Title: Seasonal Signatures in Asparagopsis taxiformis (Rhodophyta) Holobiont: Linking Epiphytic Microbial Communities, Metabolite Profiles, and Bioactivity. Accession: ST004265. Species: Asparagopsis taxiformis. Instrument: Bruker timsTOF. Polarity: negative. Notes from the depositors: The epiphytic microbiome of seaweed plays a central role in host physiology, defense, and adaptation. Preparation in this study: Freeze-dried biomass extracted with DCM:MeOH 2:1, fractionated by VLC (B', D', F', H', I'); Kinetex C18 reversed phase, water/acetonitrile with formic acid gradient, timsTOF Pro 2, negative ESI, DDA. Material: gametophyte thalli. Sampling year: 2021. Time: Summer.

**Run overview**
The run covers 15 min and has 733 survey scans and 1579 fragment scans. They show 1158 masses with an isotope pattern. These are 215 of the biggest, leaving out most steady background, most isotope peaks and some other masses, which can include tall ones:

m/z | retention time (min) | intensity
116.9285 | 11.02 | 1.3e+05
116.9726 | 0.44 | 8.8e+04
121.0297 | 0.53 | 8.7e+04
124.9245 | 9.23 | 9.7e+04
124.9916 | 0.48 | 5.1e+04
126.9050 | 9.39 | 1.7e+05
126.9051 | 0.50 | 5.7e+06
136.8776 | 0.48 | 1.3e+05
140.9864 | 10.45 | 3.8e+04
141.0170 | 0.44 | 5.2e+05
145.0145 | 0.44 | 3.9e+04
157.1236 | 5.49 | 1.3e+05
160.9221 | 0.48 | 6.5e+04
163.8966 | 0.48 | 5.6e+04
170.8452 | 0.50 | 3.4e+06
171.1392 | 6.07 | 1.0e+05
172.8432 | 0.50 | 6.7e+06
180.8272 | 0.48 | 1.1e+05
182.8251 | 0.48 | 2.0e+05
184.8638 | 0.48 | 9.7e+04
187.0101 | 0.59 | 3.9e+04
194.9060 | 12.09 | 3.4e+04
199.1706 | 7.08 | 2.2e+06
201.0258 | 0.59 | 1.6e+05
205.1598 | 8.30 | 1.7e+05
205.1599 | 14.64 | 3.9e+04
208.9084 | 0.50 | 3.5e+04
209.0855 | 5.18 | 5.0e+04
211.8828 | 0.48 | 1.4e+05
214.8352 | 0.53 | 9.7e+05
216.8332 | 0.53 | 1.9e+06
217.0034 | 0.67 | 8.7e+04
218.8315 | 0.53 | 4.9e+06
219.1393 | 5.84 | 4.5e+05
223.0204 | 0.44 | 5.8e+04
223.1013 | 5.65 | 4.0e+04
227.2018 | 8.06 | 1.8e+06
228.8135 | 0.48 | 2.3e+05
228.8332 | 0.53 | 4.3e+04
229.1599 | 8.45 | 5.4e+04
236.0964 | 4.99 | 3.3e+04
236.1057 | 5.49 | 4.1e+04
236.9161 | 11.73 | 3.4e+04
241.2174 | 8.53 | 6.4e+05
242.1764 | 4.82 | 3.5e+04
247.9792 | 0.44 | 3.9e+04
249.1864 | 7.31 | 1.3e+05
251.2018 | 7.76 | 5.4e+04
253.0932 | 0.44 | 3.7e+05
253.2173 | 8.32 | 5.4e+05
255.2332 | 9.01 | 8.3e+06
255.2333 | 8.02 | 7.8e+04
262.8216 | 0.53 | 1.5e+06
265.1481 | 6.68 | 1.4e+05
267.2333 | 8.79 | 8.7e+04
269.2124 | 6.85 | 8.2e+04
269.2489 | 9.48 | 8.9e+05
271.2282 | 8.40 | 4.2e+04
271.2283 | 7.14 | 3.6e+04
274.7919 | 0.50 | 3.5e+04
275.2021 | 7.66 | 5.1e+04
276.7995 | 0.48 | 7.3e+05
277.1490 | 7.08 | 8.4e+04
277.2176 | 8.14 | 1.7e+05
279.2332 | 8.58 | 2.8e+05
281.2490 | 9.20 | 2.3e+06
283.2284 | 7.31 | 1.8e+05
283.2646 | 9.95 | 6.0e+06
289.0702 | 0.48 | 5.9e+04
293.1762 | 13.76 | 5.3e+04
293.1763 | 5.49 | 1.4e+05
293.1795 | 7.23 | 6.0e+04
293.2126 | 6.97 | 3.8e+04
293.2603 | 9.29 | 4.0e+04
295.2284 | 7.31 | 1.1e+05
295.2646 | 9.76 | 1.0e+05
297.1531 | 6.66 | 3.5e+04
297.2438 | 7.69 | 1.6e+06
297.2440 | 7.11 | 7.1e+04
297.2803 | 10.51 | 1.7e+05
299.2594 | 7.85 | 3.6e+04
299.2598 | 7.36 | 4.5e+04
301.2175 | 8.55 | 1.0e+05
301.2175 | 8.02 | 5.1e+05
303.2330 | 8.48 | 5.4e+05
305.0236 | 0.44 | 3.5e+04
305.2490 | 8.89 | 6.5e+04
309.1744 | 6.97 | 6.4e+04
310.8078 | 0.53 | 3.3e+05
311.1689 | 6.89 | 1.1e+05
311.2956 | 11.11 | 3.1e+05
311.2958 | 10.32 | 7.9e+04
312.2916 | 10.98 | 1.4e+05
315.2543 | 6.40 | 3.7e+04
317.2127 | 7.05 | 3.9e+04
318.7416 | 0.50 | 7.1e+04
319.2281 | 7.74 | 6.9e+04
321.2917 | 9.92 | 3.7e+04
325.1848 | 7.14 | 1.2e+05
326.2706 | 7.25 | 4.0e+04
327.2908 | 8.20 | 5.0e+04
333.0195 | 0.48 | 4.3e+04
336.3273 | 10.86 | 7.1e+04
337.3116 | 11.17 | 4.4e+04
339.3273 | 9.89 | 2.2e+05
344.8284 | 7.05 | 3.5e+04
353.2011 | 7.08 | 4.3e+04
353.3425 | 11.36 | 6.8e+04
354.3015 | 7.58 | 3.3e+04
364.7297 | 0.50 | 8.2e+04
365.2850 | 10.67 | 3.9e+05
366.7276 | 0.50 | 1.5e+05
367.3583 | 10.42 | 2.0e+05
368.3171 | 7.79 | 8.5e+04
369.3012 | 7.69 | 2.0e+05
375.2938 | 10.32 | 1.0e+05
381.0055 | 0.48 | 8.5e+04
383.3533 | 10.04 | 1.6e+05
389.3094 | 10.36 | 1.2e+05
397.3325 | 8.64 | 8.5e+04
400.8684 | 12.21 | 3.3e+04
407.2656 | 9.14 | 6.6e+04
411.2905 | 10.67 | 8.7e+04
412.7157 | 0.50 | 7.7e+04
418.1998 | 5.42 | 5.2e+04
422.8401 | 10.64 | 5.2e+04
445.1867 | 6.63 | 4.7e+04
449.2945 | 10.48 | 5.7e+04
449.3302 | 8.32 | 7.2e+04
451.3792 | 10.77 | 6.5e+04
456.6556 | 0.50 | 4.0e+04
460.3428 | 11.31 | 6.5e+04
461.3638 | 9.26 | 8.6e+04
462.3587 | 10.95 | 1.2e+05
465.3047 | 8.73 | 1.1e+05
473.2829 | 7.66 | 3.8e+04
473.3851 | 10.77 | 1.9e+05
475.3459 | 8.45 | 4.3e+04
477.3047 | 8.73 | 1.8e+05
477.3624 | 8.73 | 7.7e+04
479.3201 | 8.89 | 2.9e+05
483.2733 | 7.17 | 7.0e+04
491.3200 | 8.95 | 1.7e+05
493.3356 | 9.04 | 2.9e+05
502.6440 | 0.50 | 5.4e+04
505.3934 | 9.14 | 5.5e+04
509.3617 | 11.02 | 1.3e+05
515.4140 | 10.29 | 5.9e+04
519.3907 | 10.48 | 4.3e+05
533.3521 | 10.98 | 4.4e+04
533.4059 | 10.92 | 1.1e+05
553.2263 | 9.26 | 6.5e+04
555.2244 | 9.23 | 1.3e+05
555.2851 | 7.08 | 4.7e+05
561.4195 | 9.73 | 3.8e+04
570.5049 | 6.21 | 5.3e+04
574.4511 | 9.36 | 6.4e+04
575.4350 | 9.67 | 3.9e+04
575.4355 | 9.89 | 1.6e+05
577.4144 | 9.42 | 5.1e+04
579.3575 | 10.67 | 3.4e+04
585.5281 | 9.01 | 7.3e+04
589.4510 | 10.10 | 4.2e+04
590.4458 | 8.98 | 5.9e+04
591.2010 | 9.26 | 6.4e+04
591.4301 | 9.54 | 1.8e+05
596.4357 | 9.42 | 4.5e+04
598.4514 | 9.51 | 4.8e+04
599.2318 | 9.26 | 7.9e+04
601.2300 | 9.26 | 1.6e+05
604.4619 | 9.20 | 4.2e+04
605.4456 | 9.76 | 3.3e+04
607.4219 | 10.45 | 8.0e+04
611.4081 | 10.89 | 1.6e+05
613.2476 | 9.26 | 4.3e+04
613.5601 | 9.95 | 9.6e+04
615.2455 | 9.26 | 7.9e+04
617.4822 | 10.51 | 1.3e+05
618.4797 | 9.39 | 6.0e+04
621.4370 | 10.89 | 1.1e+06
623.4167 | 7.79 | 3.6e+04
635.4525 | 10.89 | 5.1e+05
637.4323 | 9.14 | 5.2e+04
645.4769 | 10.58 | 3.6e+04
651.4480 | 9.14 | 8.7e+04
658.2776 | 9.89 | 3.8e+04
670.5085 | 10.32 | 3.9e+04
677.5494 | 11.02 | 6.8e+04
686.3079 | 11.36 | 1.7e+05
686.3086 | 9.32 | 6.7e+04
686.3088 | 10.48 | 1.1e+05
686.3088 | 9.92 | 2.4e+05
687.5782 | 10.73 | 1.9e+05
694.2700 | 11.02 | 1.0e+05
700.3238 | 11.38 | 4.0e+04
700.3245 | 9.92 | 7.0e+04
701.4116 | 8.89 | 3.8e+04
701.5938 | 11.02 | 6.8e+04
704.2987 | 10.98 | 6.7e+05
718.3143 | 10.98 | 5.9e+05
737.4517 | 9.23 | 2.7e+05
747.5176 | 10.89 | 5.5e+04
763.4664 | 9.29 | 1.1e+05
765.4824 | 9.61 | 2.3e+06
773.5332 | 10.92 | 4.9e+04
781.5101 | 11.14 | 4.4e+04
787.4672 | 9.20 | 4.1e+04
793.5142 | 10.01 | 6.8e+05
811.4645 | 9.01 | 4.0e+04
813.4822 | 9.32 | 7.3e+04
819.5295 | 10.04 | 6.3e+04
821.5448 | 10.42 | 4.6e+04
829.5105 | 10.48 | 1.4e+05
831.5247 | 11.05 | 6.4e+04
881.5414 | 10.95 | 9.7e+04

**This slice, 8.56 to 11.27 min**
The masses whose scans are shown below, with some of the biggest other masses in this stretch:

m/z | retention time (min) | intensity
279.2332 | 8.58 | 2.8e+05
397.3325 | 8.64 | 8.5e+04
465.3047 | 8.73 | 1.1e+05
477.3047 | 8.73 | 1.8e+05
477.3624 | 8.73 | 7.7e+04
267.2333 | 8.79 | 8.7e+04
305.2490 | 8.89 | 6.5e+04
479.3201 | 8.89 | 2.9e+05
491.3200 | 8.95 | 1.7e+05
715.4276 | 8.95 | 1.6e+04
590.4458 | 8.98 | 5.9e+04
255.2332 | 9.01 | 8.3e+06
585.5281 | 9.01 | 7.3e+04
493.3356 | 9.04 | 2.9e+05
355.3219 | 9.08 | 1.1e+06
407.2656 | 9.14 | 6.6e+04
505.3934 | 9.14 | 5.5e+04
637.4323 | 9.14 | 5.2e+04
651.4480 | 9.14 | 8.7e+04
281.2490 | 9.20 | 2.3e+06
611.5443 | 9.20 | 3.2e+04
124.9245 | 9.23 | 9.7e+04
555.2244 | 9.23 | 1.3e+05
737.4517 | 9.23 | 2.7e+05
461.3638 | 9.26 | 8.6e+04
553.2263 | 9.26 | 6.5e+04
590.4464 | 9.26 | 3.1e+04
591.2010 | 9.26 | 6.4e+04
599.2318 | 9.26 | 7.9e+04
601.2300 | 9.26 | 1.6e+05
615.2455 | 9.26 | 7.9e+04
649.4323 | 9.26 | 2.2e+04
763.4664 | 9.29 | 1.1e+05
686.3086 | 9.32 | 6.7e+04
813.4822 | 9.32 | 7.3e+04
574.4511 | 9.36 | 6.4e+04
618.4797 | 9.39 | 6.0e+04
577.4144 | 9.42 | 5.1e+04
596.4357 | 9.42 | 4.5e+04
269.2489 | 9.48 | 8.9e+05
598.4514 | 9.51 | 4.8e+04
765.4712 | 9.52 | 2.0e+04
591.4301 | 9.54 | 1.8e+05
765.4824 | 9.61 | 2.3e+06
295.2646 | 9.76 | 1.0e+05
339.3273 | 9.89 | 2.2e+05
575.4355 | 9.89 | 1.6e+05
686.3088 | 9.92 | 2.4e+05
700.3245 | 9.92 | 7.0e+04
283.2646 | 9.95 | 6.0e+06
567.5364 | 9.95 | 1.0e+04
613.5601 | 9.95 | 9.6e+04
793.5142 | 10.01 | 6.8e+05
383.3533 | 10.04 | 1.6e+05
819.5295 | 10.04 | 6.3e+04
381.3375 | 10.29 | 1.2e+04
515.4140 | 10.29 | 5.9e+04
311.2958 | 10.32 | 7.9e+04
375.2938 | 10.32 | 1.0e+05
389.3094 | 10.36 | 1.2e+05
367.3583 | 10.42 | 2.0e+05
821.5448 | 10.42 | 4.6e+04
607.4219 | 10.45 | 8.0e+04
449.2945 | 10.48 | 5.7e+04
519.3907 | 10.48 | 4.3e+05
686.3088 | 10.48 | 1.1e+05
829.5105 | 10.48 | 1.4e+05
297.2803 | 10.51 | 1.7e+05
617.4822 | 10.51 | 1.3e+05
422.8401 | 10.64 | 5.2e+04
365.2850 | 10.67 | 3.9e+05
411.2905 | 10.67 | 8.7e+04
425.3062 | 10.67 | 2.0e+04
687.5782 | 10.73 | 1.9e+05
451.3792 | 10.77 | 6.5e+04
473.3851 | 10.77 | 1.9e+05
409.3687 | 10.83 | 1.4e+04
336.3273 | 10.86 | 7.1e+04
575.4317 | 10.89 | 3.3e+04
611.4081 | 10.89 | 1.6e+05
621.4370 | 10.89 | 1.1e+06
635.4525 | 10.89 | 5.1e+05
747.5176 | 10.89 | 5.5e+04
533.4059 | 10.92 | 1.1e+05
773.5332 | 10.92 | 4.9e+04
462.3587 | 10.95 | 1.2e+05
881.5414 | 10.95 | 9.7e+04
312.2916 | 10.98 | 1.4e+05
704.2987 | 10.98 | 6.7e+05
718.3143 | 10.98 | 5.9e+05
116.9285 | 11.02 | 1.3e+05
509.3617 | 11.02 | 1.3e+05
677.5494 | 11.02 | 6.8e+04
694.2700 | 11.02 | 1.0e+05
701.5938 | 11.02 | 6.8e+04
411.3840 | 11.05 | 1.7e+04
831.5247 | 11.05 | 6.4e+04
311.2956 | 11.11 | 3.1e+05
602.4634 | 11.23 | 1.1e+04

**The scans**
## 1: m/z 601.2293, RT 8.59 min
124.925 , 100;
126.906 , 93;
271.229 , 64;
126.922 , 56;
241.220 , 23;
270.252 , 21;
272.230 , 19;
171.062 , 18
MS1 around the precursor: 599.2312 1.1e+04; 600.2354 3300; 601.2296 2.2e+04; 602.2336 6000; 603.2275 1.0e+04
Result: Best ion formula, uncertain: C29H36F3O10-. This ion alone may not settle the call. Some main peaks are unassigned, so the spectrum may be mixed.

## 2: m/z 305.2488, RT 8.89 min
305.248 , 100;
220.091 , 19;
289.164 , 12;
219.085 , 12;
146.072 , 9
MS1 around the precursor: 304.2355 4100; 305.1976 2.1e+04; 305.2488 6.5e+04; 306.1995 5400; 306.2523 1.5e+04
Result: Best ion formula, uncertain: C20H33O2-. A better scan would help confirm this.

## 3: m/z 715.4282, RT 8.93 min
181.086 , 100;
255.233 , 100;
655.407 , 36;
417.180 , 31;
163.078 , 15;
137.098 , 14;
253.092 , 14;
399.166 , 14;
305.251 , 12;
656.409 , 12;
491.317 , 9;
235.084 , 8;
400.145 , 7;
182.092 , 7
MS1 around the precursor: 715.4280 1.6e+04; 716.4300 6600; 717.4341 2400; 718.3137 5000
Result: Best ion formula, uncertain: C37H63O13-.
Assigned peaks: 137.098 = C9H13O- | 181.086 = C10H13O3- | 253.092 = C9H17O8- | 255.233 = C16H31O2- | 399.166 = C19H27O9- | 655.407 = C35H59O11- loss of C2H4O2

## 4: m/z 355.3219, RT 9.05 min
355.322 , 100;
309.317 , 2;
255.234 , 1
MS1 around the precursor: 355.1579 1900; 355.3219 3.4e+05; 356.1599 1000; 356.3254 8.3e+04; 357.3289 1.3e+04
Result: Composition C22H43O3-; not identified further. Class: Fatty Acyls.
Assigned peaks: 255.234 = C16H31O2- | 309.317 = C21H41O- loss of CH2O2 | 355.322 = precursor

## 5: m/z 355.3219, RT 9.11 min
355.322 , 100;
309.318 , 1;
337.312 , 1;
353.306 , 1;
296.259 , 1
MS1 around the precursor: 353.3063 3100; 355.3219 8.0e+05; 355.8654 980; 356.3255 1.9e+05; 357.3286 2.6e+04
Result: Composition C22H43O3-; not identified further. A better scan would help confirm this.

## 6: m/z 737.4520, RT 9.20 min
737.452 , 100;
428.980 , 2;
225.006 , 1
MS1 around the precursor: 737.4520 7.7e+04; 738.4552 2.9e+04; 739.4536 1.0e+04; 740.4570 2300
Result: Best ion formula, uncertain: C37H69O12S-. A better scan would help confirm this.

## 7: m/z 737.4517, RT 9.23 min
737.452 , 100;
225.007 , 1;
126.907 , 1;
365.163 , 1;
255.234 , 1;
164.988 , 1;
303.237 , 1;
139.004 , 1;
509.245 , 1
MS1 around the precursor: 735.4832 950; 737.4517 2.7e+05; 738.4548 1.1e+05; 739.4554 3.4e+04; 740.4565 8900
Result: SQDG 28:0, C37H70O12S, [M-H]-; sulfoquinovosyldiacylglycerol by its class-specific fragments.
Assigned peaks: 225.007 = C6H9O7S- | 255.234 = C16H31O2- | 303.237 = C17H35O2S- | 365.163 = C16H29O7S- | 509.245 = C23H41O10S- | 737.452 = precursor

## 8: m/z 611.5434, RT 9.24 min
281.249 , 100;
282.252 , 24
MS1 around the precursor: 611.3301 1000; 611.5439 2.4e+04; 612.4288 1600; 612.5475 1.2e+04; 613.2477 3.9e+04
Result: Formula candidates: C41H71O3-, score 0.18.

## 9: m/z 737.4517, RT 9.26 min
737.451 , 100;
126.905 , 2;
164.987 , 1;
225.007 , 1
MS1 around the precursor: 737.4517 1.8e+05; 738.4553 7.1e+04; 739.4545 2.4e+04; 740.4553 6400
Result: Best ion formula, uncertain: C37H69O12S-. A better scan would help confirm this.
Assigned peaks: 164.987 = C4H5O5S- | 225.007 = C6H9O7S- | 737.451 = precursor

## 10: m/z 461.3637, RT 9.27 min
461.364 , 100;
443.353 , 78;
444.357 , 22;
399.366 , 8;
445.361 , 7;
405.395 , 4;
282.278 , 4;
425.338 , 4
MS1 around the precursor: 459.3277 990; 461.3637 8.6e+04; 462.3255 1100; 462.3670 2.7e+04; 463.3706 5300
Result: Likely formula C29H50O4 ([M-H]-, ion C29H49O4-). A better scan would help confirm this.
Assigned peaks: 443.353 = C29H47O3- loss of H2O | 461.364 = precursor

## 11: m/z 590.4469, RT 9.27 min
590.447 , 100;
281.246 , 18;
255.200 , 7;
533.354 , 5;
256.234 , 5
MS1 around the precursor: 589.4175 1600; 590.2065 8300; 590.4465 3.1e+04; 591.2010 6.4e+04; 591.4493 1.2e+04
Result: Composition C32H64NO6S-; not identified further. A better scan would help confirm this. The spectrum may be mixed.

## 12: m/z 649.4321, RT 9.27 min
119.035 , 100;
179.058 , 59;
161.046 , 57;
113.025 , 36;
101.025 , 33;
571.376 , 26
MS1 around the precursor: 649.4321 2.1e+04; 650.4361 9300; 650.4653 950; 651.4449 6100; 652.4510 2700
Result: Composition C37H61O9-; not identified further. A better scan would help confirm this.
Assigned peaks: 101.025 = C4H5O3- | 113.025 = C5H5O3- | 119.035 = C4H7O4- | 161.046 = C6H9O5-

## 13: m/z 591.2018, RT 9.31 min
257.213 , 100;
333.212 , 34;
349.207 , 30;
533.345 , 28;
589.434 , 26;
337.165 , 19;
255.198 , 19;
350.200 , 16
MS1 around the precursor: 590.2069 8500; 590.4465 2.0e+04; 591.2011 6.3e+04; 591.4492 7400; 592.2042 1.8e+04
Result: This mass peaks at the same time as that of scan 1, and together they fit one molecule, C28H35F3O8, as [M+HCOO]- there and [M+Cl]- here. From this scan alone: Formula candidates: C28H35N2O10S-, score 0.27.

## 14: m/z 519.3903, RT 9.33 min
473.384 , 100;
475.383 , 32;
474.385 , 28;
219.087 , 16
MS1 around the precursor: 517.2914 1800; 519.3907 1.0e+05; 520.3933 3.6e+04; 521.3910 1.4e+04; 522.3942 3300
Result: Best ion formula, uncertain: C28H55O8-.
Assigned peaks: 219.087 = C9H15O6- | 473.384 = C27H53O6- loss of CH2O2

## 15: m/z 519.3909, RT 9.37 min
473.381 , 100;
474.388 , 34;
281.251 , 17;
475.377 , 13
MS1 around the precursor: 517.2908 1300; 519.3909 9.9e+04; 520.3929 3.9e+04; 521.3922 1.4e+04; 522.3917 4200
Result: Composition C28H55O8-; not identified further. A better scan would help confirm this.

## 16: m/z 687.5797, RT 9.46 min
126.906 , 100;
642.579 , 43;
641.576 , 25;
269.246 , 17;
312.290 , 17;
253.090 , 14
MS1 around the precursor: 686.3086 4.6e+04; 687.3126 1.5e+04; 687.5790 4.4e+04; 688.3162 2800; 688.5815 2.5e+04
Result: Best ion formula, uncertain: C40H79O8-. A better scan would help confirm this. Some main peaks are unassigned, so the spectrum may be mixed.

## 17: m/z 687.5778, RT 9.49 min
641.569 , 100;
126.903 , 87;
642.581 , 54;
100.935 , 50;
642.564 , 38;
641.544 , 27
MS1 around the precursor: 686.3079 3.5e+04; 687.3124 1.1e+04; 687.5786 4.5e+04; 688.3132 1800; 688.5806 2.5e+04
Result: Best ion formula, uncertain: C40H79O8-. A better scan would help confirm this. Some main peaks are unassigned, so the spectrum may be mixed.

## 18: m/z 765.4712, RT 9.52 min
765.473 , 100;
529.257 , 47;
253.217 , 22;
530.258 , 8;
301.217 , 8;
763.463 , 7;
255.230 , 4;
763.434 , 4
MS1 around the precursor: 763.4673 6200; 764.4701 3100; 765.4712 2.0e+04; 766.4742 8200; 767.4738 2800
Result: Best ion formula, uncertain: C42H70O10P-.
Assigned peaks: 253.217 = C16H29O2- | 301.217 = C20H29O2- | 529.257 = C26H42O9P- | 765.473 = precursor

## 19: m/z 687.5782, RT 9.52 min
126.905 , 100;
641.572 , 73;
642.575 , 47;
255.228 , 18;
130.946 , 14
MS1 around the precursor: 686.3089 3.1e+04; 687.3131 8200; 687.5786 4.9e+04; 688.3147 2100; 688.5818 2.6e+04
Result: Best ion formula, uncertain: C40H79O8-. A better scan would help confirm this. Some main peaks are unassigned, so the spectrum may be mixed.

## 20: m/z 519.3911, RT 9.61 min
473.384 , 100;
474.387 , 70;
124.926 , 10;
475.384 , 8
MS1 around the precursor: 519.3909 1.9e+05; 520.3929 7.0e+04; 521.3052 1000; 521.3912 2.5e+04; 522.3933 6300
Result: Composition C28H55O8-; not identified further. A better scan would help confirm this.
Assigned peaks: 473.384 = C27H53O6- loss of CH2O2

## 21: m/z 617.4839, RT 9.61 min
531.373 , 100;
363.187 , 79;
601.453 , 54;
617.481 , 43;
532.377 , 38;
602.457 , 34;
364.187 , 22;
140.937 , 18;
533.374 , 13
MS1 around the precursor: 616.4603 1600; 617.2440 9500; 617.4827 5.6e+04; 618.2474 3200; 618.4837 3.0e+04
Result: Formula candidates: C44H61N2-, score 0.08.

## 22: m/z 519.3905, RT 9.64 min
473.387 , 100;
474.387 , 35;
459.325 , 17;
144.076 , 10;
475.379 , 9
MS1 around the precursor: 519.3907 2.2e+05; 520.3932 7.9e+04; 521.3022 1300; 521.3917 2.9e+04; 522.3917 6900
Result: Composition C28H55O8-; not identified further. A better scan would help confirm this.
Assigned peaks: 473.387 = C27H53O6- loss of CH2O2

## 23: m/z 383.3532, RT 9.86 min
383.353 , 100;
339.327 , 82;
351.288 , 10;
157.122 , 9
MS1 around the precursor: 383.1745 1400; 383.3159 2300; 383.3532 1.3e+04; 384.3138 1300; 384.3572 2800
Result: Composition C24H47O3-; not identified further. Class: Fatty Acyls.
Assigned peaks: 339.327 = C22H43O2- loss of C2H4O | 383.353 = precursor

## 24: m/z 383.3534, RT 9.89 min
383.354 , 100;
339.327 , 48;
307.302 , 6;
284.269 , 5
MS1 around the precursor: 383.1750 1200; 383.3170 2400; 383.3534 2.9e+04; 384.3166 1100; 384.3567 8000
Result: Composition C24H47O3-; not identified further. Class: Fatty Acyls.
Assigned peaks: 307.302 = C21H39O- loss of C3H8O2 | 339.327 = C22H43O2- loss of C2H4O | 383.354 = precursor

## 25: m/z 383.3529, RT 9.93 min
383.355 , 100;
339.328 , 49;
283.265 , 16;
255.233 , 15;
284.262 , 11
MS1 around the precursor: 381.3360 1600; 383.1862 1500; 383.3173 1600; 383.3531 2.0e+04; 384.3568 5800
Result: Composition C24H47O3-; not identified further. Class: Fatty Acyls.
Assigned peaks: 255.233 = C16H31O2- | 283.265 = C18H35O2- | 339.328 = C22H43O2- loss of C2H4O | 383.355 = precursor

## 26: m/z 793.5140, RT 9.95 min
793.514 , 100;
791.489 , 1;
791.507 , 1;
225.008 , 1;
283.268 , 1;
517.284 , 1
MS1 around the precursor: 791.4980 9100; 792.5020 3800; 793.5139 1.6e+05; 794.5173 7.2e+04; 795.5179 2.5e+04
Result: SQDG 32:0, C41H78O12S, [M-H]-; sulfoquinovosyldiacylglycerol by its class-specific fragments. Only the total of carbons and double bonds is known.
Assigned peaks: 225.008 = C6H9O7S- | 517.284 = C26H45O8S-

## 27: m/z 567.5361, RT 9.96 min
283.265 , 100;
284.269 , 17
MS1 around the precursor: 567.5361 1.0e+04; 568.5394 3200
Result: Composition C36H71O4-; not identified further.
Assigned peaks: 283.265 = C18H35O2-

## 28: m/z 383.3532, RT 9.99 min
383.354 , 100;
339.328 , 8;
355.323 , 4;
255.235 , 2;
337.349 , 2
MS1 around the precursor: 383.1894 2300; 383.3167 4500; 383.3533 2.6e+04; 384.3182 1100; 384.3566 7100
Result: Composition C24H47O3-; not identified further. Class: Fatty Acyls.
Assigned peaks: 339.328 = C22H43O2- loss of C2H4O | 355.323 = C22H43O3- loss of C2H4 | 383.354 = precursor

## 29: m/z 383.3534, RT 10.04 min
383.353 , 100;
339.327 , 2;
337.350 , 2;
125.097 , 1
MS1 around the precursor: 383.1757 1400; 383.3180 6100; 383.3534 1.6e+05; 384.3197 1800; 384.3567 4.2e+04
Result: Composition C24H47O3-; not identified further. Class: Fatty Acyls.
Assigned peaks: 125.097 = C8H13O- | 339.327 = C22H43O2- loss of C2H4O | 383.353 = precursor

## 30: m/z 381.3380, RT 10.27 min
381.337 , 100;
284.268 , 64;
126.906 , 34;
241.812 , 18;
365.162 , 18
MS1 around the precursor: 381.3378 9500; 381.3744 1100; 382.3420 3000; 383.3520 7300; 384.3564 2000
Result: Composition C24H45O3-; not identified further. A better scan would help confirm this. Some main peaks are unassigned, so the spectrum may be mixed.

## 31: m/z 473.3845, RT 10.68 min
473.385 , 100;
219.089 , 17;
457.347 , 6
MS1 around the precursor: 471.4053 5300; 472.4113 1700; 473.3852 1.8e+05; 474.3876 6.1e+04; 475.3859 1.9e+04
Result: Composition C27H53O6-; not identified further. A better scan would help confirm this.

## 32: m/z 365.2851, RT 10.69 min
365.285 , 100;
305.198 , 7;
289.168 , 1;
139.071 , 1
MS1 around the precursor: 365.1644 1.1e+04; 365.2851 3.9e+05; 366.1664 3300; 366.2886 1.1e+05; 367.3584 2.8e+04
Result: Best ion formula, uncertain: C26H37O-. This ion alone may not settle the call.

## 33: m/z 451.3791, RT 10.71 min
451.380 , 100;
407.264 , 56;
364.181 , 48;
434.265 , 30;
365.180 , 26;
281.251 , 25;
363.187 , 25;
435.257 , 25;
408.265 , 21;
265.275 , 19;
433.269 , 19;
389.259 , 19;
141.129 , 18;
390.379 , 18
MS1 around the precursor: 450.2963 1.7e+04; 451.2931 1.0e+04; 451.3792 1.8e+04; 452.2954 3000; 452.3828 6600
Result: Best ion formula, uncertain: C28H51O4-. A better scan would help confirm this. Some main peaks are unassigned, so the spectrum may be mixed.

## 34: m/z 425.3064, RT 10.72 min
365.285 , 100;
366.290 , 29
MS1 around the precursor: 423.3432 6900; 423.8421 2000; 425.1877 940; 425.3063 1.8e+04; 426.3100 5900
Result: Best ion formula, uncertain: C28H41O3-. A better scan would help confirm this.
Assigned peaks: 365.285 = C26H37O- loss of C2H4O2

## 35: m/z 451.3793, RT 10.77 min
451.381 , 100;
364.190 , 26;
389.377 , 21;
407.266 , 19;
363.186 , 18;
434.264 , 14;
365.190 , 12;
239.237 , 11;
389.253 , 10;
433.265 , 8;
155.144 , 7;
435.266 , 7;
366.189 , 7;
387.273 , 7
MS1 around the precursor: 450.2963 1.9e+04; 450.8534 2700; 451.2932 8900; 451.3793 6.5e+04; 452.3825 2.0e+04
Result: Likely formula C28H52O4 ([M-H]-, ion C28H51O4-).

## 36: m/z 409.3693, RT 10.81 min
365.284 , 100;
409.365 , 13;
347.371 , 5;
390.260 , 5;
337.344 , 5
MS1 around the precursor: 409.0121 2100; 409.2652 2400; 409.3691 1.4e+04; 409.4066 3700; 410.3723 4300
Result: Best ion formula, uncertain: C26H49O3-. A better scan would help confirm this. Some main peaks are unassigned, so the spectrum may be mixed.

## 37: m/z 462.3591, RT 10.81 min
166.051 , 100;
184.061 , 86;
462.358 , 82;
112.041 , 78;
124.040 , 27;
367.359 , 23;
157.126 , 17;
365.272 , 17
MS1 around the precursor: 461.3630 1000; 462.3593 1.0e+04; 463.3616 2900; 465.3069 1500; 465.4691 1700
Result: Best ion formula, uncertain: C28H48NO4-.
Assigned peaks: 112.041 = C5H6NO2- | 124.040 = C6H6NO2- | 166.051 = C8H8NO3- | 184.061 = C8H10NO4- | 365.272 = C25H35NO-• | 462.358 = precursor

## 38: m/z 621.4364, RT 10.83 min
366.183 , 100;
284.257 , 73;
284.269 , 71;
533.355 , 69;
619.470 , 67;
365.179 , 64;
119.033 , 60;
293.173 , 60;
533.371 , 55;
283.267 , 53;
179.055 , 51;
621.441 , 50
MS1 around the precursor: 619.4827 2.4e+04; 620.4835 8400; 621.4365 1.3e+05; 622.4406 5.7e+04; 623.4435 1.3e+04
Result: Best ion formula, uncertain: C36H61O8-. A better scan would help confirm this. Some main peaks are unassigned, so the spectrum may be mixed.

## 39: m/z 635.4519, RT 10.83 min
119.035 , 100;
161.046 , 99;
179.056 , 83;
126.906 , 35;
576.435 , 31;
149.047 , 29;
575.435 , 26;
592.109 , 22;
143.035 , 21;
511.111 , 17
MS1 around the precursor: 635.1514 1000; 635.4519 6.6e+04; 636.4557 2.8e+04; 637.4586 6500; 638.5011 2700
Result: Tentatively Daucosterol, CCC(CCC(C)C1CCC2C3CC=C4CC(OC5OC(CO)C(O)C(O)C5O)CCC4(C)C3CCC12C)C(C)C or a related isomer (C35H60O6, [M+CH3COO]-).
Assigned peaks: 119.035 = C4H7O4- | 143.035 = C6H7O4- | 161.046 = C6H9O5- | 179.056 = C6H11O6-
Candidates for C35H60O6 [M+CH3COO]-, with the chance of each: Daucosterol, CCC(CCC(C)C1CCC2C3CC=C4CC(OC5OC(CO)C(O)C(O)C5O)CCC4(C)C3CCC12C)C(C)C: 0.36 | CCC(CCC(C)C1CCC2C3CC=C4CC(OC5OC(CO)C(O)C(O)C5O)CCC4(C)C3CC(C)C12)C(C)C: 0.04 | CCC(CCC(C)C1CCC2(C)C3CC=C4CC(OC5OC(CO)C(O)C(O)C5O)CCC4C3CCC12C)C(C)C: 0.03 | not listed: 0.57

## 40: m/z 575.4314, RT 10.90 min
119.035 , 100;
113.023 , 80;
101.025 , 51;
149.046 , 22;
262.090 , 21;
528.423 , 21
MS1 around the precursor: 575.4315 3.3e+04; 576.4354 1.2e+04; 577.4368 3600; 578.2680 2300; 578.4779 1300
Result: Appears at about the same time as scan 39, and the two masses fit one molecule, C35H60O6, as [M+CH3COO]- there and [M-H]- here. Tentatively Daucosterol, CCC(CCC(C)C1CCC2C3CC=C4CC(OC5OC(CO)C(O)C(O)C5O)CCC4(C)C3CCC12C)C(C)C or a related isomer (C35H60O6, [M-H]-).
Assigned peaks: 101.025 = C4H5O3- | 119.035 = C4H7O4- | 149.046 = C5H9O5-

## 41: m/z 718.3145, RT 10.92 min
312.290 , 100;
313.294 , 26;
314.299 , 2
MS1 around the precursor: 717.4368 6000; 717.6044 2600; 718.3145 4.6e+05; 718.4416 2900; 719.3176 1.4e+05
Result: Formula C38H44F3N7O2S ([M-H]-), rings plus double bonds: 19. No structure assigned.

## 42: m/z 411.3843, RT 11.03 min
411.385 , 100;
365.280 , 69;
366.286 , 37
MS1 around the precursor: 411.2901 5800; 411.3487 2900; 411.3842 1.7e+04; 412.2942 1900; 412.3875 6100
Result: Best ion formula, uncertain: C26H51O3-. A better scan would help confirm this. Some main peaks are unassigned, so the spectrum may be mixed.

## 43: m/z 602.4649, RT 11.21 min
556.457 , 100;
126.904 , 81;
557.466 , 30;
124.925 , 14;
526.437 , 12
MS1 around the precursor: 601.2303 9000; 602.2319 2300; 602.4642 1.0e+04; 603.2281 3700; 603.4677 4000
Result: Best ion formula, uncertain: C33H64NO8-.
Assigned peaks: 556.457 = C32H62NO6- loss of CH2O2

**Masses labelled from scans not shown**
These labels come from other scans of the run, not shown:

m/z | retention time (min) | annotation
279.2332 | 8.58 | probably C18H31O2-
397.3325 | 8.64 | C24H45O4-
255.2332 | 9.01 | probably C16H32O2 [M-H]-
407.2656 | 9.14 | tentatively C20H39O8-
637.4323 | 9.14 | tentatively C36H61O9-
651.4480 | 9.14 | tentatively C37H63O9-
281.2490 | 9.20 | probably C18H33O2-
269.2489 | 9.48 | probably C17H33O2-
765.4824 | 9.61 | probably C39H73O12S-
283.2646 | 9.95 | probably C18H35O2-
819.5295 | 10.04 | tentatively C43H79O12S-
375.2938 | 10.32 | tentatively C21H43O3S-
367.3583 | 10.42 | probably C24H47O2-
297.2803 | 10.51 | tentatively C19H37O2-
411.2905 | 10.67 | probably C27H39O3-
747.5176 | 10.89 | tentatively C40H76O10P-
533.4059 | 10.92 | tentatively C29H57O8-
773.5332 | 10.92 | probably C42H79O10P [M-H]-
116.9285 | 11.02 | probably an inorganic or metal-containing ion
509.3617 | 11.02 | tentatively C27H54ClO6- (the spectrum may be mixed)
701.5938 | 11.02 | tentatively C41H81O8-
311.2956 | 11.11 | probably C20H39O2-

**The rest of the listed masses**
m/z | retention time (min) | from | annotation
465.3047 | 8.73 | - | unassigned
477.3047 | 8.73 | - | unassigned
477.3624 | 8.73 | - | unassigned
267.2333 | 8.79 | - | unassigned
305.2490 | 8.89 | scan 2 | tentatively C20H33O2-
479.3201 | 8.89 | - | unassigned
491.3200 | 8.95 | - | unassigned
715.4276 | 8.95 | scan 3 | tentatively C37H63O13-
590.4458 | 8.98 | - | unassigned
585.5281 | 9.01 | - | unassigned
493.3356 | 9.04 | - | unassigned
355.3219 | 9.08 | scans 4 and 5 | C22H43O3-
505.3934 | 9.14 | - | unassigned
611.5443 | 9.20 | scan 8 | unassigned
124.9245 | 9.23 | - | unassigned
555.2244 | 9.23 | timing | probably [M-H]- of the molecule that gives 601.2300 (tentatively C28H35F3O8)
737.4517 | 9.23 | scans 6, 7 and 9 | SQDG 28:0, C37H70O12S [M-H]-
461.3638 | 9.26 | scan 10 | probably C29H50O4 [M-H]-
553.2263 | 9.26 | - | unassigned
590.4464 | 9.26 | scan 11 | probably C32H64NO6S- (the spectrum may be mixed)
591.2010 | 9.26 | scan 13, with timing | probably [M+Cl]- of the molecule that gives 601.2300 (tentatively C28H35F3O8)
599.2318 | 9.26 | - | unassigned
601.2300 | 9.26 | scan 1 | tentatively C29H36F3O10- (the spectrum may be mixed), which with 555.2244 and 591.2010 fits [M+HCOO]- of C28H35F3O8
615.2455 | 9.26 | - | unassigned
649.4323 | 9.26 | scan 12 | probably C37H61O9-
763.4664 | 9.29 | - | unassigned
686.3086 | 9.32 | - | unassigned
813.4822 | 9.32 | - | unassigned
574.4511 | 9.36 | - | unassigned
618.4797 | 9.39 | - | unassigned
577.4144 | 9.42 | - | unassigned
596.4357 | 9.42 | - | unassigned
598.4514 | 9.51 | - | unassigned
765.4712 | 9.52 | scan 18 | tentatively C42H70O10P-
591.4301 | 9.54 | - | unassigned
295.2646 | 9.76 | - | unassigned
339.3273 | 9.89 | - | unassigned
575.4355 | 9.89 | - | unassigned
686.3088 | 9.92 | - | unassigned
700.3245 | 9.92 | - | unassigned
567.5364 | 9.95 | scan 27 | C36H71O4-
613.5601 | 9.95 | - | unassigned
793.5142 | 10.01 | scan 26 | SQDG 32:0, C41H78O12S [M-H]-
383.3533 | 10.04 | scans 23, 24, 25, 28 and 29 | C24H47O3-
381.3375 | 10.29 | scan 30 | probably C24H45O3- (the spectrum may be mixed)
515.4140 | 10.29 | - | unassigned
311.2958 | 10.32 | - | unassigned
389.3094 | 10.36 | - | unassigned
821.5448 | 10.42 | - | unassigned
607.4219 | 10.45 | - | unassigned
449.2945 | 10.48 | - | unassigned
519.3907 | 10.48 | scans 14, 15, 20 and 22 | tentatively C28H55O8-
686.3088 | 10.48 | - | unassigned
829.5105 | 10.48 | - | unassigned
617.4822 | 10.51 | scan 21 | unassigned
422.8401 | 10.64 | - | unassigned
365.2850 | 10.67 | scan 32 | tentatively C26H37O-
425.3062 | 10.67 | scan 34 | tentatively C28H41O3-
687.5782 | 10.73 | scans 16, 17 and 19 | tentatively C40H79O8- (the spectrum may be mixed)
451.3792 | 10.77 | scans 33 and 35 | probably C28H52O4 [M-H]-
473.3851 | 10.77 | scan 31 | probably C27H53O6-
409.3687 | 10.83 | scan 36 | tentatively C26H49O3- (the spectrum may be mixed)
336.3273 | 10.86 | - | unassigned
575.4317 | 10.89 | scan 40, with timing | probably [M-H]- of the molecule that gives 635.4525 (tentatively Daucosterol or an isomer)
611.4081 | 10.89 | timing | probably [M+Cl]- of the molecule that gives 635.4525 (tentatively Daucosterol or an isomer)
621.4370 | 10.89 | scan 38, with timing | probably [M+HCOO]- of the molecule that gives 635.4525 (tentatively Daucosterol or an isomer)
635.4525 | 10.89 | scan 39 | tentatively Daucosterol or an isomer, C35H60O6 [M+CH3COO]-
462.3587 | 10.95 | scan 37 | tentatively C28H48NO4-
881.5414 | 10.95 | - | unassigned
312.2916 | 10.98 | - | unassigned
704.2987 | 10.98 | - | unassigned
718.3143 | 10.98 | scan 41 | probably C38H44F3N7O2S [M-H]-
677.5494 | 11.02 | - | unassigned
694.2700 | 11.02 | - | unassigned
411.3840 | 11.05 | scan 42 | tentatively C26H51O3- (the spectrum may be mixed)
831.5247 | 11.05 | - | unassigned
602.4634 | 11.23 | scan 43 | tentatively C33H64NO8-

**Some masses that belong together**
- At 9.26 min, 3 masses probably come from one molecule, C28H35F3O8: 601.2300 [M+HCOO]-, 555.2244 [M-H]- and 591.2010 [M+Cl]-.
- At 10.89 min, 4 masses probably come from one molecule, tentatively Daucosterol or an isomer (C35H60O6): 635.4525 [M+CH3COO]-, 575.4317 [M-H]-, 621.4370 [M+HCOO]- and 611.4081 [M+Cl]-.